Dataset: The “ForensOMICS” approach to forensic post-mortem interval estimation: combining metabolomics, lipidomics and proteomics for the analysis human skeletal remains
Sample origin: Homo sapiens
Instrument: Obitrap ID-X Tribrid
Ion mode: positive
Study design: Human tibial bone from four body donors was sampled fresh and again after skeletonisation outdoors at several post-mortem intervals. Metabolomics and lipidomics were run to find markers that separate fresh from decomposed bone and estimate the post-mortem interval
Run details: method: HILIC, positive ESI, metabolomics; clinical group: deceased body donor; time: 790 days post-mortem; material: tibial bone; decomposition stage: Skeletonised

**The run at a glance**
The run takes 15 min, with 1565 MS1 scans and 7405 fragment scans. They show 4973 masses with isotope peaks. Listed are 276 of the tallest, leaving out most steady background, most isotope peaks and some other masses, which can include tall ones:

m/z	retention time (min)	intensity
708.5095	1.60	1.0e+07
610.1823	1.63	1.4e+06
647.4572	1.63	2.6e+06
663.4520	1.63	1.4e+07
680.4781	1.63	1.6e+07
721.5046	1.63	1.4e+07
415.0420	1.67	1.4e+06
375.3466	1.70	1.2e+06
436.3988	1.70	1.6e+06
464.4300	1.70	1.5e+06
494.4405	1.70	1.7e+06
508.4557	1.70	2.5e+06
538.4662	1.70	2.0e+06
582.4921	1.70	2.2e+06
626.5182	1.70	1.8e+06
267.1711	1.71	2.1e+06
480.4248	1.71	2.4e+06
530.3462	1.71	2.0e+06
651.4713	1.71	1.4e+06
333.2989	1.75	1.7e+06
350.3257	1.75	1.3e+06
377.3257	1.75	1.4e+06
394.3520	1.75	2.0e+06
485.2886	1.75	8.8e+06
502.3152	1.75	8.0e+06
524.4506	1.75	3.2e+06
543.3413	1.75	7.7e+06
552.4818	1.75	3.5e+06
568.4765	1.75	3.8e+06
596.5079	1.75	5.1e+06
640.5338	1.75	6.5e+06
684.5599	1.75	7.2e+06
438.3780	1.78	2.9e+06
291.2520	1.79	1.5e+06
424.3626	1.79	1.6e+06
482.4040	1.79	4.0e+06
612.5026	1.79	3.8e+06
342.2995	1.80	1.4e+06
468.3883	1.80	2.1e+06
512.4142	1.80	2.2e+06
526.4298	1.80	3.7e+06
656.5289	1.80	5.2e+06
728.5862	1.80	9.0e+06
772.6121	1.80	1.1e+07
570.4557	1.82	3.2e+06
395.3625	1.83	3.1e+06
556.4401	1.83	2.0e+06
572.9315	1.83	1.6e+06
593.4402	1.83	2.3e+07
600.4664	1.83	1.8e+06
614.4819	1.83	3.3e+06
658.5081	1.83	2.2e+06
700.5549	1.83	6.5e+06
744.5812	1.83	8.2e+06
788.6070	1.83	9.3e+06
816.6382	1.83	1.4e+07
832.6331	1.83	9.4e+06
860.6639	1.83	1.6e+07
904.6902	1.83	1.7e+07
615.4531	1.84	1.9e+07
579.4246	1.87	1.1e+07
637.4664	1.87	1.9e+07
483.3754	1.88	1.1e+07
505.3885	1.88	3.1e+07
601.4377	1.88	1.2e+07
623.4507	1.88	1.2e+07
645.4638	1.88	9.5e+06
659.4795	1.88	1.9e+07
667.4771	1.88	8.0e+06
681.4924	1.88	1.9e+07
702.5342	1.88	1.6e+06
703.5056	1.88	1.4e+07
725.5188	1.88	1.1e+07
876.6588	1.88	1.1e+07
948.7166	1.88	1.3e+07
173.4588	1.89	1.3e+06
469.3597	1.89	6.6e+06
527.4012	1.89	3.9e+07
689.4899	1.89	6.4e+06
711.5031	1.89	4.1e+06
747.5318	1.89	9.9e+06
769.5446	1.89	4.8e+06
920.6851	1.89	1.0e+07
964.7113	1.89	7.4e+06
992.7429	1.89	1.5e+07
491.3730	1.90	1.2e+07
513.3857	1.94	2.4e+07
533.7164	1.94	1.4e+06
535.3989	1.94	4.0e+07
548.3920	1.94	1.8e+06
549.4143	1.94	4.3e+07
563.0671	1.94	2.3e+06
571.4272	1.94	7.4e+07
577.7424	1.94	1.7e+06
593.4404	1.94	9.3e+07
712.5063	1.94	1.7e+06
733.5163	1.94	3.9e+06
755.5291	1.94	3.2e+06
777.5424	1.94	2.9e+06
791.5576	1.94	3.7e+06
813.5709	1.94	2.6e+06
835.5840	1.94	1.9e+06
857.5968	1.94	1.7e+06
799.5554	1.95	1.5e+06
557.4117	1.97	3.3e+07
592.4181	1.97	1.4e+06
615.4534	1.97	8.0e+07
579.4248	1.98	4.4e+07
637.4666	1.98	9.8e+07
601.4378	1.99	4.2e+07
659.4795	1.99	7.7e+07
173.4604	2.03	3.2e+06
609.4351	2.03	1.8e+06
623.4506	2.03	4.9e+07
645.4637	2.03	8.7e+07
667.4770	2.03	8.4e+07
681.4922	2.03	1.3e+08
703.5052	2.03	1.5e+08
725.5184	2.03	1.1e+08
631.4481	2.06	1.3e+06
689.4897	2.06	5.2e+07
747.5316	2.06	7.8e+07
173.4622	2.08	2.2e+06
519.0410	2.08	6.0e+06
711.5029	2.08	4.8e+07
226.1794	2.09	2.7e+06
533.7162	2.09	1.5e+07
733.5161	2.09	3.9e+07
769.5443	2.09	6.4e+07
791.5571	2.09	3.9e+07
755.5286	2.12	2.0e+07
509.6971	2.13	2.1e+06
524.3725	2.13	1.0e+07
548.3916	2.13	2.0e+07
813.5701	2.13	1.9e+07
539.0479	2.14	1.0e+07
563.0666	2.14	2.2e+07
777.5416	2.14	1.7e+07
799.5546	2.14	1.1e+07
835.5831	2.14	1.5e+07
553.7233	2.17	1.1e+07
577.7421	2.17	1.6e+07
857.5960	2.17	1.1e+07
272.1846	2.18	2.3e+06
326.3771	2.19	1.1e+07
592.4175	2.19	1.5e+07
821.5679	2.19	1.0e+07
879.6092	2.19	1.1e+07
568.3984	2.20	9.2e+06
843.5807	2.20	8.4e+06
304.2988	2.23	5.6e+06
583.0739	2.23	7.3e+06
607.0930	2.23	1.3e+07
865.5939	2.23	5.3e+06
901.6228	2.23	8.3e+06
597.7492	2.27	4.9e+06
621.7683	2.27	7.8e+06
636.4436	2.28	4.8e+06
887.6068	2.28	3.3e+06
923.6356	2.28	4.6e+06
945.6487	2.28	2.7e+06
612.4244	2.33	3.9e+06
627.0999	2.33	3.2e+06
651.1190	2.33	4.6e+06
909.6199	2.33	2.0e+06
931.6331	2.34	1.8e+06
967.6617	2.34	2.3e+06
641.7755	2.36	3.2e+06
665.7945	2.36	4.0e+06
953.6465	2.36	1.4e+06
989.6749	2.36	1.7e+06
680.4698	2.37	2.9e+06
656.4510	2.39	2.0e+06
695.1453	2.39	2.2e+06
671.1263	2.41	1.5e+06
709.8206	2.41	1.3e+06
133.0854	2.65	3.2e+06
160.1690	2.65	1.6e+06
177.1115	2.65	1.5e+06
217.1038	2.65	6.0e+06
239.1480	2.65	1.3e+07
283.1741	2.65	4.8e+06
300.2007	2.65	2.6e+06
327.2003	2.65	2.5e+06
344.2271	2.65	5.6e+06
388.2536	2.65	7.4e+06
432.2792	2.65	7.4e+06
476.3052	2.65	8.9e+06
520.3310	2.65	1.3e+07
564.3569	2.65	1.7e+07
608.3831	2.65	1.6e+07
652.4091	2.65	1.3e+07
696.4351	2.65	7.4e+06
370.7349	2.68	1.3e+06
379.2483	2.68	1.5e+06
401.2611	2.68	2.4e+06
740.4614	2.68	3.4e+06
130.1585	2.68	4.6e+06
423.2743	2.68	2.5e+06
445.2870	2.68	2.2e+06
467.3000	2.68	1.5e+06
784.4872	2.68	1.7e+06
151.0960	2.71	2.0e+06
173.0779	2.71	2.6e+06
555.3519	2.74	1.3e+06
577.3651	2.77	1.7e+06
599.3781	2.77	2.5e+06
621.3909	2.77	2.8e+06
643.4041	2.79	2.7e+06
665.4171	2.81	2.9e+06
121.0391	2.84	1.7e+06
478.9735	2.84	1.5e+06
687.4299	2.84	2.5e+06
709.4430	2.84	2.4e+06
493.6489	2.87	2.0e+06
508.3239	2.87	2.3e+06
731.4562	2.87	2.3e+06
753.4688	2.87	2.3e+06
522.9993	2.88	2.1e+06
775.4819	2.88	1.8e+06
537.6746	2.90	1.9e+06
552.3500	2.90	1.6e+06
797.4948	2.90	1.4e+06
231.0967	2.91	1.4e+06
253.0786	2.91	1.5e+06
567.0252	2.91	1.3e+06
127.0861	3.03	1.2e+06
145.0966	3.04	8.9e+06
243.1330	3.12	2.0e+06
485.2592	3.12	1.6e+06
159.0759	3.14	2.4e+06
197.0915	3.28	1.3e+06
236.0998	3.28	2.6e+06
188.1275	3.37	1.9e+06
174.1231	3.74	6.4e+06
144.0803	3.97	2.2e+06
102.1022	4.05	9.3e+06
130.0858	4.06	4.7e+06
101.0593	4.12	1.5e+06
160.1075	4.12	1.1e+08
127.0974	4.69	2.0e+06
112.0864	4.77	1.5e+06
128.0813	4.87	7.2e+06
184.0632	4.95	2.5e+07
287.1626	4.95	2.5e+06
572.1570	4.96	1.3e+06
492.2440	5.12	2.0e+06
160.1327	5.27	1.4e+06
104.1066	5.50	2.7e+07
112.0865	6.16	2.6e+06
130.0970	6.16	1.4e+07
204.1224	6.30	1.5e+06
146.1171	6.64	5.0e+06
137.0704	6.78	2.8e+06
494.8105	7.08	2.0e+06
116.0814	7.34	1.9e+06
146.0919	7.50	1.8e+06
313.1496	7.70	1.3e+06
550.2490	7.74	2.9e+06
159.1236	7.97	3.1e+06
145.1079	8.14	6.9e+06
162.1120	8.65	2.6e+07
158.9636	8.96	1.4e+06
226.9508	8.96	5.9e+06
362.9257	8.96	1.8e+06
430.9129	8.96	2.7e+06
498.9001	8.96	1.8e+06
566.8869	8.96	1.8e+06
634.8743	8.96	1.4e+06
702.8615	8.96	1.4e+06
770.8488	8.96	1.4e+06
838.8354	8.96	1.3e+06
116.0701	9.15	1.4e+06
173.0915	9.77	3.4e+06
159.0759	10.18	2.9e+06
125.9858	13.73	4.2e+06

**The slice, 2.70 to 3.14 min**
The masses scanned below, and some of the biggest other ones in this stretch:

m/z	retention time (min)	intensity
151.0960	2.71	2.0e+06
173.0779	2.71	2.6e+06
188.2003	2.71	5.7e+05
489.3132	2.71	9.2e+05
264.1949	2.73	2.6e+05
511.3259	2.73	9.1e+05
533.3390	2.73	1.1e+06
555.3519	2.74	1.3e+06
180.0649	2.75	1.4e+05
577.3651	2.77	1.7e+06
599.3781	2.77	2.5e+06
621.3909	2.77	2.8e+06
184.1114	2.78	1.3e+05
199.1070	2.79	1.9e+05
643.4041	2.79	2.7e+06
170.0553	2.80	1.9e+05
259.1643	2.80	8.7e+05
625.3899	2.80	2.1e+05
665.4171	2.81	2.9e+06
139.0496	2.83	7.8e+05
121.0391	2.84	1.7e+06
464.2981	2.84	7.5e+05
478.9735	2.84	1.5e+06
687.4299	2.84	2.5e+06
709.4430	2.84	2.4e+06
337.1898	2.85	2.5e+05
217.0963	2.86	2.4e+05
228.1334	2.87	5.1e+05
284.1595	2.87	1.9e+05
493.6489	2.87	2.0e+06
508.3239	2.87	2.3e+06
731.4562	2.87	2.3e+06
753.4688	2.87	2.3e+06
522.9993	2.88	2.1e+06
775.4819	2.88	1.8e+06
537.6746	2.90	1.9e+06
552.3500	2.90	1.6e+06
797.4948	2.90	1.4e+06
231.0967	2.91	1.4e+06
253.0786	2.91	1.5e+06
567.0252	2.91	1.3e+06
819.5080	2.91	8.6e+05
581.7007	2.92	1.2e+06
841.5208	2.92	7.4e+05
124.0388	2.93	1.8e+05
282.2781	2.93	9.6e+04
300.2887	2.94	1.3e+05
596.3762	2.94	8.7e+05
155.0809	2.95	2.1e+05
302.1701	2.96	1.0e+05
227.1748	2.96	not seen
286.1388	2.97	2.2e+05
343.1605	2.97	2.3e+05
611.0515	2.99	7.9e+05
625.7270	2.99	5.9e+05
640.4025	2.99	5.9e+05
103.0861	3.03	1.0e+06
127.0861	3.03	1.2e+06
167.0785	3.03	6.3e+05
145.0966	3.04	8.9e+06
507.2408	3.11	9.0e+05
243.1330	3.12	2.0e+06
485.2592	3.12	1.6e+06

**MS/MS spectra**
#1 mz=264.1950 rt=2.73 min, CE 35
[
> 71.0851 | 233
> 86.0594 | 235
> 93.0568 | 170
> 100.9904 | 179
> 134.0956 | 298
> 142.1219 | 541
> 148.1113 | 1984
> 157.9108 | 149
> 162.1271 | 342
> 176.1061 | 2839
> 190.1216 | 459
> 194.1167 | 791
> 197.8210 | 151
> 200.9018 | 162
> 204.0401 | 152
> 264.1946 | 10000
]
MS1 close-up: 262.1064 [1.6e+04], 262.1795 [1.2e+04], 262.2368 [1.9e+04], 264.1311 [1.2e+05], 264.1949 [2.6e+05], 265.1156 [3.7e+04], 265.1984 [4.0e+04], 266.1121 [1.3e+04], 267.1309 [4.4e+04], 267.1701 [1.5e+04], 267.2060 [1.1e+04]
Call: Ion C16H26NO2+, likely [M+H]+ of C16H25NO2; structure open. Confidence 0.75.
Peak formulas, by exact mass:
- 71.0851 C5H11+
- 86.0594 C4H8NO+
- 134.0956 C9H12N+
- 142.1219 C8H16NO+
- 148.1113 C10H14N+
- 162.1271 C11H16N+
- 176.1061 C11H14NO+ (loss of C5H12O)
- 190.1216 C12H16NO+ (loss of C4H10O)
- 194.1167 C11H16NO2+ (loss of C5H10)
- 264.1946 precursor

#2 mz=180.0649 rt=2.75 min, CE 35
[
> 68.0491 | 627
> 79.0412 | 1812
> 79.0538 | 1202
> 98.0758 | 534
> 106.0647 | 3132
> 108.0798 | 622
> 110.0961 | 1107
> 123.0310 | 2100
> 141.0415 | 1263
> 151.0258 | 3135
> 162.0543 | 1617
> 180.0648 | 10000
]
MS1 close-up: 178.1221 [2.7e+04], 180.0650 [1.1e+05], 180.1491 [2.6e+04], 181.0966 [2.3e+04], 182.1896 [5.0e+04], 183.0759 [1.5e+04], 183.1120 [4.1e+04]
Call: The ion is C9H10NO3+. Confidence 0.99.
Peak formulas, by exact mass:
- 68.0491 C4H6N+
- 79.0412 C5H5N+•
- 79.0538 C6H7+
- 106.0647 C7H8N+ (loss of C2H2O3)
- 108.0798 C7H10N+ (loss of C2O3)
- 123.0310 C6H5NO2+•
- 141.0415 C6H7NO3+•
- 151.0258 C7H5NO3+•
- 162.0543 C9H8NO2+ (loss of H2O)
- 180.0648 precursor

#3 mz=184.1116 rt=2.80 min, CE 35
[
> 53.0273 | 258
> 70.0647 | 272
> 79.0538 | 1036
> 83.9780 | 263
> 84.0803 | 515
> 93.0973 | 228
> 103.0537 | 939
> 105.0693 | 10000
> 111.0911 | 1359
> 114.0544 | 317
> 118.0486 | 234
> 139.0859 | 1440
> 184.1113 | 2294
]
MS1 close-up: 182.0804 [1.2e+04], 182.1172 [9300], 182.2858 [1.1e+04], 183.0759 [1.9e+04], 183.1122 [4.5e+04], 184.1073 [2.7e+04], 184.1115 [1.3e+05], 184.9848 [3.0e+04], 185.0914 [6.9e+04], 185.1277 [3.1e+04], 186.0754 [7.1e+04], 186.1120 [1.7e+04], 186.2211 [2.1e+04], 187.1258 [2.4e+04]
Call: Ion C13H14N+, likely [M]+ of C13H14N; structure open. Confidence 0.96.
Peak formulas, by exact mass:
- 79.0538 C6H7+
- 84.0803 C5H10N+
- 103.0537 C8H7+ (loss of C5H7N)
- 105.0693 C8H9+ (loss of C5H5N)
- 184.1113 precursor
Structure candidates for C13H14N [M]+, most likely first:
- 1-[(3-methylphenyl)methyl]pyridin-1-ium, Cc1cccc(C[n+]2ccccc2)c1: 10%
- 1-(2-phenylethyl)pyridin-1-ium, c1ccc(CC[n+]2ccccc2)cc1: 3%
- other: 87%

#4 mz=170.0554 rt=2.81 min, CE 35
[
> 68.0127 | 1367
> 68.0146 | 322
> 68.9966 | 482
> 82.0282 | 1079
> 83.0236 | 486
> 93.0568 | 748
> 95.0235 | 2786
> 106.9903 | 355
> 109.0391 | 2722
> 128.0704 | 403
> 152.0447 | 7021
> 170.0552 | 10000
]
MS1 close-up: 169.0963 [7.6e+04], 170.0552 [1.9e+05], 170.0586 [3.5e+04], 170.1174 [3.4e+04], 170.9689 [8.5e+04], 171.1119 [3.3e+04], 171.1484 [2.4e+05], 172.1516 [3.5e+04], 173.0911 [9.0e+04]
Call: Ion C6H8N3O3+, likely [M+H]+ of C6H7N3O3; structure open. Confidence 0.98. Likely class: Diazines.
Peak formulas, by exact mass:
- 68.0127 C3H2NO+
- 68.9966 C3HO2+
- 82.0282 C4H4NO+ (loss of C2H4N2O2)
- 83.0236 C3H3N2O+ (loss of C3H5NO2)
- 95.0235 C4H3N2O+ (loss of C2H5NO2)
- 109.0391 C5H5N2O+ (loss of CH3NO2)
- 152.0447 C6H6N3O2+ (loss of H2O)
- 170.0552 precursor

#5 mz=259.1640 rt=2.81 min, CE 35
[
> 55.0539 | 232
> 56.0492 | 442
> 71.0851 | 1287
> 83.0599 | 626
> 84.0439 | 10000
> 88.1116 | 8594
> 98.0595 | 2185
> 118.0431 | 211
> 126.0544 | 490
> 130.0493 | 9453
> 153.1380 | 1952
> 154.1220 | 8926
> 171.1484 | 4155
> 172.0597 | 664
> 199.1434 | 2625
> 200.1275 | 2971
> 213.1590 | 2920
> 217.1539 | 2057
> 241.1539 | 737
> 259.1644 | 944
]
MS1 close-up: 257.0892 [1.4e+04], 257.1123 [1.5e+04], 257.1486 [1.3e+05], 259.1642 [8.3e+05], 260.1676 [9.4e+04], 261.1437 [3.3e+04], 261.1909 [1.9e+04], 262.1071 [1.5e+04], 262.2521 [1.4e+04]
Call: Ion C12H23N2O4+, likely [M+H]+ of C12H22N2O4; structure open. Confidence 0.99. Likely class: Carboxylic acids and derivatives.
Peak formulas, by exact mass:
- 56.0492 C3H6N+
- 71.0851 C5H11+
- 83.0599 C4H7N2+
- 84.0439 C4H6NO+
- 88.1116 C5H14N+
- 98.0595 C5H8NO+
- 126.0544 C6H8NO2+
- 130.0493 C5H8NO3+
- 153.1380 C9H17N2+
- 154.1220 C9H16NO+
- 171.1484 C9H19N2O+ (loss of C3H4O3)
- 172.0597 C7H10NO4+ (loss of C5H13N)
- 199.1434 C10H19N2O2+ (loss of C2H4O2)
- 200.1275 C10H18NO3+ (loss of C2H5NO)
- 213.1590 C11H21N2O2+ (loss of CH2O2)
- 217.1539 C10H21N2O3+ (loss of C2H2O)
- 241.1539 C12H21N2O3+ (loss of H2O)
- 259.1644 precursor
Structure candidates for C12H22N2O4 [M+H]+, most likely first:
- CCCCCNC(=O)CCC(NC(C)=O)C(=O)O (in silico): 9%
- CC(=O)NC(CCC(=O)NCCC(C)C)C(=O)O (in silico): 4%
- other: 87%

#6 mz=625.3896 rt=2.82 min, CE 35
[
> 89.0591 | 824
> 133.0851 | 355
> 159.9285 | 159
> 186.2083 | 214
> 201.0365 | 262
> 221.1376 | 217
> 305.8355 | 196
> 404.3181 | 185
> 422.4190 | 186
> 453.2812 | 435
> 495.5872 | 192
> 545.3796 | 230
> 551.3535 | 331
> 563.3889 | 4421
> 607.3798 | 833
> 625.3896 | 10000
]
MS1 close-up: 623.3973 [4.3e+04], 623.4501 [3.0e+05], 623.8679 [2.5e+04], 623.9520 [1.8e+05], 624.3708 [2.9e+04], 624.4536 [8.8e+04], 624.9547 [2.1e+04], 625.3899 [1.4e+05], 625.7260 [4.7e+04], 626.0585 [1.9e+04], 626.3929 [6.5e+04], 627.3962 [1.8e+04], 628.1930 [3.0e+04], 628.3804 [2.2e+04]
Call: Ion C32H58NaO10+, likely [M+Na]+ of C32H58O10; structure open. Confidence 0.94.
Peak formulas, by exact mass:
- 89.0591 C4H9O2+
- 133.0851 C6H13O3+
- 201.0365 C6H10NaO6+
- 221.1376 C10H21O5+
- 545.3796 C31H54NaO6+ (loss of CH4O4)
- 563.3889 C31H56NaO7+ (loss of CH2O3)
- 607.3798 C32H56NaO9+ (loss of H2O)
- 625.3896 precursor
Structure candidates for C32H58O10 [M+Na]+, most likely first:
- Bionectriol B, CCC(C)CC(C)CC(C)C(OC1OC(CO)C(O)C(O)C1O)C(C)C=C(C)C(O)C(C)C=C(C)C(O)C(C)C(=O)O: 22%
- other: 78%

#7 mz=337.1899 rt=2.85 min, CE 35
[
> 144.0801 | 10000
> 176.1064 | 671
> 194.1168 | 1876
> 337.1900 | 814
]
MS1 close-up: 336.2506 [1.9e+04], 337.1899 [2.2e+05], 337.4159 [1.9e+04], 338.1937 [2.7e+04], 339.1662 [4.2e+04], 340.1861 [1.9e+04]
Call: The ion is C21H25N2O2+. Confidence 0.97.
Peak formulas, by exact mass:
- 144.0801 C10H10N+
- 176.1064 C11H14NO+
- 194.1168 C11H16NO2+
- 337.1900 precursor

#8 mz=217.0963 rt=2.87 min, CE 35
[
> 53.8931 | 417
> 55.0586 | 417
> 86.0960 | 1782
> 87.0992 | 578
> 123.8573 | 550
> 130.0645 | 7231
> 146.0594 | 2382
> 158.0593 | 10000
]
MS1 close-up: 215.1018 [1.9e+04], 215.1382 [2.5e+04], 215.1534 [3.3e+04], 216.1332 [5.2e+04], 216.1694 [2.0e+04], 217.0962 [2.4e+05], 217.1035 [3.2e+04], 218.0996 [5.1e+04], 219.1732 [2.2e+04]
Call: The ion is C12H13N2O2+. Confidence 1.00.
Peak formulas, by exact mass:
- 130.0645 C9H8N+ (loss of C3H5NO2)
- 146.0594 C9H8NO+ (loss of C3H5NO)
- 158.0593 C10H8NO+ (loss of C2H5NO)
Structure candidates, most likely first:
- N-[2-(2-oxoindol-3-yl)ethyl]acetamide, CC(=O)NCCC1=c2ccccc2=NC1=O as [M+H]+: 9%
- N-acetyl-2-(1H-indol-3-yl)acetamide, CC(=O)NC(=O)Cc1c[nH]c2ccccc12 as [M+H]+: 6%
- CC(=O)N(C=O)Cc1c[nH]c2ccccc12 as [M+H]+ (in silico): 6%
- N-(1H-indol-3-ylmethyl)-2-oxopropanamide, CC(=O)C(=O)NCc1c[nH]c2ccccc12 as [M+H]+: 5%
- Bacilsubteramide A, CC(=O)NCCC1(O)C(=O)Nc2ccccc21 as [M+H-H2O]+: 4%
- other: 70%

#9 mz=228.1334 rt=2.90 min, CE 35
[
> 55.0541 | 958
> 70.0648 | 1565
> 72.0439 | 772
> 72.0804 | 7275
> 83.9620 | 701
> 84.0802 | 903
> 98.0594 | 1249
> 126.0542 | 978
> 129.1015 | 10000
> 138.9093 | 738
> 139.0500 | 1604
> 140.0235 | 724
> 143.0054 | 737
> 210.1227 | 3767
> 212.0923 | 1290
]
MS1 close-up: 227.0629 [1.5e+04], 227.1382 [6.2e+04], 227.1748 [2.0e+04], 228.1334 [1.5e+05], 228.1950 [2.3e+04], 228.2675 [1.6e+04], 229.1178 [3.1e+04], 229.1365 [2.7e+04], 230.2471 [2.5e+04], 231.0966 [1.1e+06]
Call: Ion C10H18N3O3+, likely [M+H]+ of C10H17N3O3; structure open. Confidence 0.87. Likely class: Carboxylic acids and derivatives.
Peak formulas, by exact mass:
- 55.0541 C4H7+
- 70.0648 C4H8N+
- 72.0439 C3H6NO+
- 72.0804 C4H10N+
- 84.0802 C5H10N+
- 98.0594 C5H8NO+
- 126.0542 C6H8NO2+
- 129.1015 C6H13N2O+ (loss of C4H5NO2)
- 139.0500 C6H7N2O2+ (loss of C4H11NO)
- 210.1227 C10H16N3O2+ (loss of H2O)

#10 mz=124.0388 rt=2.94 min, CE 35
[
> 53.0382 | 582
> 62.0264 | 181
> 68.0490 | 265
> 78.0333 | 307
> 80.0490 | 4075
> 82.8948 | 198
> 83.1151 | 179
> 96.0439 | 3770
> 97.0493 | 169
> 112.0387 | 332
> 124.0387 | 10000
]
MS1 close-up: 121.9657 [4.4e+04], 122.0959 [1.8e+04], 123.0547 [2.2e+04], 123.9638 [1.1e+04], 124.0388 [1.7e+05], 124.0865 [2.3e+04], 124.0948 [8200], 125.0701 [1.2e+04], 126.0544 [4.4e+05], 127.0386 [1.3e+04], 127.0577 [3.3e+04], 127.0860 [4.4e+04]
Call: Neutral formula C6H5NO2 ([M+H]+); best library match nicotinic acid, SMILES O=C(O)c1cccnc1. The isomer Isonicotinic acid (O=C(O)c1ccncc1) fits about as well. (Pyridines and derivatives).
Peak formulas, by exact mass:
- 53.0382 C4H5+ (loss of C2HNO2)
- 68.0490 C4H6N+ (loss of C2O2)
- 78.0333 C5H4N+ (loss of CH2O2)
- 80.0490 C5H6N+ (loss of CO2)
- 96.0439 C5H6NO+ (loss of CO)
- 124.0387 precursor

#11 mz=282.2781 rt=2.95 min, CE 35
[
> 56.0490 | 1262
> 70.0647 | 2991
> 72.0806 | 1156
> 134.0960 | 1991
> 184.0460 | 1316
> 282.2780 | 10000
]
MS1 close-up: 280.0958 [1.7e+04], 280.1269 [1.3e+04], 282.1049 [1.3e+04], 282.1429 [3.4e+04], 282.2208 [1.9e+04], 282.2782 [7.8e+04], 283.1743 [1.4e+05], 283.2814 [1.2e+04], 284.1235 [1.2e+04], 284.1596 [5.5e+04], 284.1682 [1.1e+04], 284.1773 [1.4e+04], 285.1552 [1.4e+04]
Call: The ion is C18H36NO+. Confidence 0.98.
Peak formulas, by exact mass:
- 56.0490 C3H6N+
- 70.0647 C4H8N+
- 72.0806 C4H10N+
- 282.2780 precursor

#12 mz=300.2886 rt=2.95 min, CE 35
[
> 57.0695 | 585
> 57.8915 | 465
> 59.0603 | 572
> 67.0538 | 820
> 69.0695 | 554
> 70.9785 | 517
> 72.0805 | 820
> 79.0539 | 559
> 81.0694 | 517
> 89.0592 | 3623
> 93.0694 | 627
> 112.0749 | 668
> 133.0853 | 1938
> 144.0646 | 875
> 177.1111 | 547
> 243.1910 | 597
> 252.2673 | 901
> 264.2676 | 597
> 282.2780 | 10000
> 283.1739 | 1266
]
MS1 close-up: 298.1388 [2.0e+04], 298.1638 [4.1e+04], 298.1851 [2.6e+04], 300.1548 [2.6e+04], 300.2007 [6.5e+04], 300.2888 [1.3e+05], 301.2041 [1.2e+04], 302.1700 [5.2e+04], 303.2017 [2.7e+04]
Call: Ion C18H38NO2+, likely [M+H]+ of C18H37NO2; structure open. Confidence 0.73.
Peak formulas, by exact mass:
- 57.0695 C4H9+
- 67.0538 C5H7+
- 69.0695 C5H9+
- 72.0805 C4H10N+
- 79.0539 C6H7+
- 81.0694 C6H9+
- 93.0694 C7H9+
- 112.0749 C6H10NO+
- 252.2673 C17H34N+ (loss of CH4O2)
- 264.2676 C18H34N+ (loss of 2 H2O)
- 282.2780 C18H36NO+ (loss of H2O)

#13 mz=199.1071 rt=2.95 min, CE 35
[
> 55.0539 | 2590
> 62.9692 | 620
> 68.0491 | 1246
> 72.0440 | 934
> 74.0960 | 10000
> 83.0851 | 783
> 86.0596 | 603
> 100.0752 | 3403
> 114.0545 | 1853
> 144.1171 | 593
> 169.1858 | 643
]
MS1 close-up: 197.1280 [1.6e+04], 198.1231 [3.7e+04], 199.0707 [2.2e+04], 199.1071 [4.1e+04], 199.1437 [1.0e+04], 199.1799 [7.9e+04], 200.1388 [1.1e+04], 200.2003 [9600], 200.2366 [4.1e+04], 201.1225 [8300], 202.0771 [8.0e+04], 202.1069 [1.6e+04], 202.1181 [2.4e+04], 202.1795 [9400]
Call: Ion C9H15N2O3+, likely [M+H]+ of C9H14N2O3; structure open. Confidence 0.74. The spectrum may be mixed.
Peak formulas, by exact mass:
- 55.0539 C4H7+
- 68.0491 C4H6N+
- 72.0440 C3H6NO+
- 74.0960 C4H12N+
- 83.0851 C6H11+
- 86.0596 C4H8NO+
- 100.0752 C5H10NO+ (loss of C4H5NO2)
- 114.0545 C5H8NO2+ (loss of C4H7NO)

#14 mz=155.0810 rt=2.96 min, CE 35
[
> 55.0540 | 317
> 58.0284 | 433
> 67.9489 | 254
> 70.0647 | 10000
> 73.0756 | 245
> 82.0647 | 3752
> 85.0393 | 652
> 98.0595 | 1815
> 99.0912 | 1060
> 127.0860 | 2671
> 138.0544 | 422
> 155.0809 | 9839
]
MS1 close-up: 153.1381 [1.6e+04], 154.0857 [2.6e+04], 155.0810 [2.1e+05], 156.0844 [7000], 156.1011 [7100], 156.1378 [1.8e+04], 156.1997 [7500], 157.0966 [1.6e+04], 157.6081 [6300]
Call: The ion is C7H11N2O2+. Confidence 1.00. Likely class: Carboxylic acids and derivatives.
Peak formulas, by exact mass:
- 58.0284 C2H4NO+ (loss of C5H7NO)
- 70.0647 C4H8N+ (loss of C3H3NO2)
- 82.0647 C5H8N+ (loss of C2H3NO2)
- 85.0393 C3H5N2O+ (loss of C4H6O)
- 98.0595 C5H8NO+ (loss of C2H3NO)
- 99.0912 C5H11N2+ (loss of C2O2)
- 127.0860 C6H11N2O+ (loss of CO)
- 138.0544 C7H8NO2+ (loss of NH3)
- 155.0809 precursor

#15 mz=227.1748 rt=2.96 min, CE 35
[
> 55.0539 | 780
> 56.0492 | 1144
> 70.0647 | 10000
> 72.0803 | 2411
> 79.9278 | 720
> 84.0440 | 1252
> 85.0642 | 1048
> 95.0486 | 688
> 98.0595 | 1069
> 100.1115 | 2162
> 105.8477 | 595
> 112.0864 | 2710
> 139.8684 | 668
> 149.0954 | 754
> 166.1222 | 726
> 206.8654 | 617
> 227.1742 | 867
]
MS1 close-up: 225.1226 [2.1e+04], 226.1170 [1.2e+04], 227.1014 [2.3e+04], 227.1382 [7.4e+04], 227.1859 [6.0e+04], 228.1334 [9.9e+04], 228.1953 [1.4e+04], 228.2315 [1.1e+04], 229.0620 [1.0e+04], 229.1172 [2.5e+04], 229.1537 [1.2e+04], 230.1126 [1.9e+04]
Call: Ion C12H23N2O2+, likely [M+H]+ of C12H22N2O2; structure open. Confidence 0.85.
Peak formulas, by exact mass:
- 55.0539 C4H7+
- 56.0492 C3H6N+
- 70.0647 C4H8N+
- 72.0803 C4H10N+
- 84.0440 C4H6NO+
- 85.0642 C5H9O+
- 95.0486 C6H7O+
- 98.0595 C5H8NO+
- 100.1115 C6H14N+
- 149.0954 C10H13O+
- 166.1222 C10H16NO+ (loss of C2H7NO)
- 227.1742 precursor

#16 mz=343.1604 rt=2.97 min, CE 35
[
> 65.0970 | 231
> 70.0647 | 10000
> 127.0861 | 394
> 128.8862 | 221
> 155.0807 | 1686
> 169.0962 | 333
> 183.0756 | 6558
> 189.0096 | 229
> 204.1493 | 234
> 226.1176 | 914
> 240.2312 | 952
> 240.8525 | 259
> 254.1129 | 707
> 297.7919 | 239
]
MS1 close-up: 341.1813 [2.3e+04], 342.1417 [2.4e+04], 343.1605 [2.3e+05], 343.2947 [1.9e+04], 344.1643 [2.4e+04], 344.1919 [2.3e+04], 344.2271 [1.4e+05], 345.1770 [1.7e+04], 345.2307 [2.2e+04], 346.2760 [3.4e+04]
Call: The ion is C14H23N4O6+. Confidence 0.92.
Peak formulas, by exact mass:
- 70.0647 C4H8N+
- 155.0807 C7H11N2O2+
- 183.0756 C8H11N2O3+
- 226.1176 C10H16N3O3+
- 254.1129 C11H16N3O4+ (loss of C3H7NO2)

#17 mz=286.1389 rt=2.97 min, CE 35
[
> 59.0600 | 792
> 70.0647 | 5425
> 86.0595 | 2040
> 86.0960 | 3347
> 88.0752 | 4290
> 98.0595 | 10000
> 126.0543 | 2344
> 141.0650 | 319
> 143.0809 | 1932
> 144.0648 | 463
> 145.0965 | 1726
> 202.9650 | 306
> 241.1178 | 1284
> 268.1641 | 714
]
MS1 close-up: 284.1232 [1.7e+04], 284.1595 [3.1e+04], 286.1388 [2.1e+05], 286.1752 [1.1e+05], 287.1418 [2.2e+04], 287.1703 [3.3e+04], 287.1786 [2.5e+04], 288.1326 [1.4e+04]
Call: Ion formula probably C12H20N3O5+. Confidence 0.83. Likely class: Carboxylic acids and derivatives.
Peak formulas, by exact mass:
- 59.0600 C2H7N2+
- 70.0647 C4H8N+
- 86.0595 C4H8NO+
- 86.0960 C5H12N+
- 88.0752 C4H10NO+
- 98.0595 C5H8NO+
- 126.0543 C6H8NO2+
- 143.0809 C6H11N2O2+
- 144.0648 C6H10NO3+
- 145.0965 C6H13N2O2+
- 241.1178 C11H17N2O4+ (loss of CH3NO)
Structure candidates for C12H19N3O5 [M+H]+, most likely first:
- Glycyl-prolyl-hydroxyproline, NCC(=O)N1CCCC1C(=O)N1CC(O)CC1C(=O)O: 10%
- NCC(=O)N1CC(O)CC1C(=O)N1CCCC1C(=O)O: 3%
- other: 87%

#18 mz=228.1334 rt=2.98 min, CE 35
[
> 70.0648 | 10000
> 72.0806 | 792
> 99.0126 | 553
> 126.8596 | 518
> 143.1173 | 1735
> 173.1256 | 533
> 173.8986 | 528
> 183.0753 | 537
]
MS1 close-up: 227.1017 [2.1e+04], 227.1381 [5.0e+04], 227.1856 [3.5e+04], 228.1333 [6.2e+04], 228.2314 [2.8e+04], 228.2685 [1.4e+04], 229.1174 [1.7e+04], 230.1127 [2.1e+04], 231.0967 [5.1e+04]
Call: Ion formula probably C10H18N3O3+. Confidence 0.52.
Peak formulas, by exact mass:
- 70.0648 C4H8N+
- 72.0806 C4H10N+
- 143.1173 C7H15N2O+ (loss of C3H3NO2)
- 183.0753 C8H11N2O3+ (loss of C2H7N)

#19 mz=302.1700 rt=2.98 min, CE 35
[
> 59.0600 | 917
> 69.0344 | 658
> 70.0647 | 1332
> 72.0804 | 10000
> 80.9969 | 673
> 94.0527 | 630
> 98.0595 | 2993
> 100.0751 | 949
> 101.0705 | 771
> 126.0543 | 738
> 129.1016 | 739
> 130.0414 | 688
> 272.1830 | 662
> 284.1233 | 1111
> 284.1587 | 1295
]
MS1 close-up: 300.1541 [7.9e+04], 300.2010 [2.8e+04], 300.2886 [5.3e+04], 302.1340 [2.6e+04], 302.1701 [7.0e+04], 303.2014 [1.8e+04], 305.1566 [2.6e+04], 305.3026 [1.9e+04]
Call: Ion C13H24N3O5+, likely [M+H]+ of C13H23N3O5; structure open. Confidence 0.72.
Peak formulas, by exact mass:
- 59.0600 C2H7N2+
- 70.0647 C4H8N+
- 72.0804 C4H10N+
- 80.9969 C4HO2+
- 98.0595 C5H8NO+
- 100.0751 C5H10NO+
- 101.0705 C4H9N2O+
- 126.0543 C6H8NO2+
- 129.1016 C6H13N2O+
- 284.1587 C13H22N3O4+ (loss of H2O)

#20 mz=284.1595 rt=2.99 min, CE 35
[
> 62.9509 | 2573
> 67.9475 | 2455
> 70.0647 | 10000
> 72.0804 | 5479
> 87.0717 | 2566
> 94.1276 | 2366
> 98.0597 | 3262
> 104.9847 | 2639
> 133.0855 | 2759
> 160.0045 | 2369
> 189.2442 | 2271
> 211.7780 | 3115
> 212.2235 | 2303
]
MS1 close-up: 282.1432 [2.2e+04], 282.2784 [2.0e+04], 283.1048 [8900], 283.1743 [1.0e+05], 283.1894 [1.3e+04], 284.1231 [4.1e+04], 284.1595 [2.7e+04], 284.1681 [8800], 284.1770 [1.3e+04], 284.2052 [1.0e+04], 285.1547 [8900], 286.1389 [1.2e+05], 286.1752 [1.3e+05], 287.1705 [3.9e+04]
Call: Ion formula probably C13H22N3O4+. A better scan would help confirm this. The spectrum may be mixed.

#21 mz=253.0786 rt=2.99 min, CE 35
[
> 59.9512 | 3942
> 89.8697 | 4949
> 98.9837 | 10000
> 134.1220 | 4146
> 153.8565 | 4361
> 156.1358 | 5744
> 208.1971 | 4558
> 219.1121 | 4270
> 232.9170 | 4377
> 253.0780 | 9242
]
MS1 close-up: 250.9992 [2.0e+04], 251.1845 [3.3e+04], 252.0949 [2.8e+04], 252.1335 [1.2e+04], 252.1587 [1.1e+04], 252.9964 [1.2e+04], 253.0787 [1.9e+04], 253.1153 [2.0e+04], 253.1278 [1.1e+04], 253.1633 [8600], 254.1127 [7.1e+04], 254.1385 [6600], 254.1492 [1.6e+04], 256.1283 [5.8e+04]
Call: The ion is C9H14N2NaO5+. Another ion of the same compound would help confirm this. The spectrum may be mixed.

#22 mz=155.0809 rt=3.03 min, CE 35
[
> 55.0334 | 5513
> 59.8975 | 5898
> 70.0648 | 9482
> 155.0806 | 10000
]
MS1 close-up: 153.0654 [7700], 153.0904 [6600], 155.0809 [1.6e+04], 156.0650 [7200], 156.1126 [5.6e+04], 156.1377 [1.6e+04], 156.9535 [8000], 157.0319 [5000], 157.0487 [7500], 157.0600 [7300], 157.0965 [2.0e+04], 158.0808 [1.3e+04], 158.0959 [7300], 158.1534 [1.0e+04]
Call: Appears at about the same time as scan 16, whose fragments include this mass, so it may be a piece broken off in the ion source. Without that clue: Ion C7H11N2O2+, likely [M+H]+ of C7H10N2O2; structure open.

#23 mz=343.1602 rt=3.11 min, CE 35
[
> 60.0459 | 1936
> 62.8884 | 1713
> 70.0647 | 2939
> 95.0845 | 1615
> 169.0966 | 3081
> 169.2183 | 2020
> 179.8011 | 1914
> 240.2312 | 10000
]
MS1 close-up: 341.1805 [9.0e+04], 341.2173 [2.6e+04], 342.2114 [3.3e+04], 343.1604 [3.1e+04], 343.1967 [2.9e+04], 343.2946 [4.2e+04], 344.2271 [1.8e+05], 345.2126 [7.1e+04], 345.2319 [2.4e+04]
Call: Ion formula probably C14H23N4O6+. A better scan would help confirm this. Some main peaks are unassigned, so the spectrum may be mixed. The spectrum may be mixed.

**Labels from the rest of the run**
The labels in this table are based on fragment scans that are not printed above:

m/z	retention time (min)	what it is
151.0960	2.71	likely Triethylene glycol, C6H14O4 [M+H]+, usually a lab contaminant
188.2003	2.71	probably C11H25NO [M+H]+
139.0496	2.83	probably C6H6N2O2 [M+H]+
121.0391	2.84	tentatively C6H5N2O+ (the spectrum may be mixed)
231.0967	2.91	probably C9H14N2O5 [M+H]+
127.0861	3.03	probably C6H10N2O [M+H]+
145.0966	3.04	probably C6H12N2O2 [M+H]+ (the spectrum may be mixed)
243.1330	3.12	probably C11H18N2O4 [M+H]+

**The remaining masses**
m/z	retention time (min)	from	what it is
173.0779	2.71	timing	probably [M+Na]+ of the molecule that gives 151.0960 (likely Triethylene glycol), usually a lab contaminant
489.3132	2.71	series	likely an ethoxylated polymer, one of a series 44.026 Da apart in neutral mass
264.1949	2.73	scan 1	probably C16H25NO2 [M+H]+
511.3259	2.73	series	likely an ethoxylated polymer, one of a series 44.026 Da apart in neutral mass
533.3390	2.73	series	likely an ethoxylated polymer, one of a series 44.026 Da apart in neutral mass
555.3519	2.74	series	likely an ethoxylated polymer, one of a series 44.026 Da apart in neutral mass
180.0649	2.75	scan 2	C9H10NO3+
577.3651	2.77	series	likely an ethoxylated polymer, one of a series 44.026 Da apart in neutral mass
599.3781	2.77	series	likely an ethoxylated polymer, one of a series 44.026 Da apart in neutral mass
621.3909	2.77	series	likely an ethoxylated polymer, one of a series 44.026 Da apart in neutral mass
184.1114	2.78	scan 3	probably C13H14N [M]+
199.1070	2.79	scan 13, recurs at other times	probably C9H14N2O3 [M+H]+ (the spectrum may be mixed) (perhaps background, or a peak's tail)
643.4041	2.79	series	likely an ethoxylated polymer, one of a series 44.026 Da apart in neutral mass
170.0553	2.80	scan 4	probably C6H7N3O3 [M+H]+
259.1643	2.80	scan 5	probably C12H22N2O4 [M+H]+
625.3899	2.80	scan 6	probably C32H58O10 [M+Na]+
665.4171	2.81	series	likely an ethoxylated polymer, one of a series 44.026 Da apart in neutral mass
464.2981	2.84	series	likely an ethoxylated polymer, one of a series 44.026 Da apart in neutral mass
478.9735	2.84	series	likely an ethoxylated polymer, one of a series 44.026 Da apart in neutral mass
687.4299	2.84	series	likely an ethoxylated polymer, one of a series 44.026 Da apart in neutral mass
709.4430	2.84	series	likely an ethoxylated polymer, one of a series 44.026 Da apart in neutral mass
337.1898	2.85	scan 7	C21H25N2O2+
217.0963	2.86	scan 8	C12H13N2O2+
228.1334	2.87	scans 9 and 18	probably C10H17N3O3 [M+H]+
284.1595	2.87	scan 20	tentatively C13H22N3O4+ (the spectrum may be mixed)
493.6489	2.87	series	likely an ethoxylated polymer, one of a series 44.026 Da apart in neutral mass
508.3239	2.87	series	likely an ethoxylated polymer, one of a series 44.026 Da apart in neutral mass
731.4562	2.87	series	likely an ethoxylated polymer, one of a series 44.026 Da apart in neutral mass
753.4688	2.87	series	likely an ethoxylated polymer, one of a series 44.026 Da apart in neutral mass
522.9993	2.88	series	likely an ethoxylated polymer, one of a series 44.026 Da apart in neutral mass
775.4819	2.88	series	likely an ethoxylated polymer, one of a series 44.026 Da apart in neutral mass
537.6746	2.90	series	likely an ethoxylated polymer, one of a series 44.026 Da apart in neutral mass
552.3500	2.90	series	likely an ethoxylated polymer, one of a series 44.026 Da apart in neutral mass
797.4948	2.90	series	likely an ethoxylated polymer, one of a series 44.026 Da apart in neutral mass
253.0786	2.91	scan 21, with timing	probably [M+Na]+ of the molecule that gives 231.0967 (C9H14N2O5)
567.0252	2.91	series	likely an ethoxylated polymer, one of a series 44.026 Da apart in neutral mass
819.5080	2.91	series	likely an ethoxylated polymer, one of a series 44.026 Da apart in neutral mass
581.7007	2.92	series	likely an ethoxylated polymer, one of a series 44.026 Da apart in neutral mass
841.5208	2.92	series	likely an ethoxylated polymer, one of a series 44.026 Da apart in neutral mass
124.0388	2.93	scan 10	putatively nicotinic acid or an isomer, C6H5NO2 [M+H]+
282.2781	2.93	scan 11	C18H36NO+
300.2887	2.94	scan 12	probably C18H37NO2 [M+H]+
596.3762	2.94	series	likely an ethoxylated polymer, one of a series 44.026 Da apart in neutral mass
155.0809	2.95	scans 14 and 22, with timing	C7H11N2O2+, probably an in-source fragment of the molecule that gives 343.1605 (C14H23N4O6+)
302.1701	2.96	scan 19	probably C13H23N3O5 [M+H]+
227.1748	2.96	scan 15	probably C12H22N2O2 [M+H]+ (not in the survey scan, so doubtful)
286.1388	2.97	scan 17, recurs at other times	tentatively C12H20N3O5+ (perhaps background, or a peak's tail)
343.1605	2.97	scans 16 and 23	C14H23N4O6+
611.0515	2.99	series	likely an ethoxylated polymer, one of a series 44.026 Da apart in neutral mass
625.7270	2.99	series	likely an ethoxylated polymer, one of a series 44.026 Da apart in neutral mass
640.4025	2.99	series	likely an ethoxylated polymer, one of a series 44.026 Da apart in neutral mass
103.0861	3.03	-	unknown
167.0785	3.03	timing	probably [M+Na]+ of the molecule that gives 145.0966 (C6H12N2O2)
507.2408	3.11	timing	probably [2M+Na]+ of the molecule that gives 243.1330 (C11H18N2O4)
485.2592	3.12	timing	probably [2M+H]+ of the molecule that gives 243.1330 (C11H18N2O4)

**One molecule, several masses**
- At 2.71 min, 2 masses probably come from one molecule, likely Triethylene glycol (C6H14O4), usually a lab contaminant: 151.0960 [M+H]+ and 173.0779 [M+Na]+.
- At 2.91 min, 2 masses probably come from one molecule, C9H14N2O5: 231.0967 [M+H]+ and 253.0786 [M+Na]+.
- At 3.04 min, 2 masses probably come from one molecule, C6H12N2O2: 145.0966 [M+H]+ and 167.0785 [M+Na]+.
- At 3.12 min, 3 masses probably come from one molecule, C11H18N2O4: 243.1330 [M+H]+, 485.2592 [2M+H]+ and 507.2408 [2M+Na]+.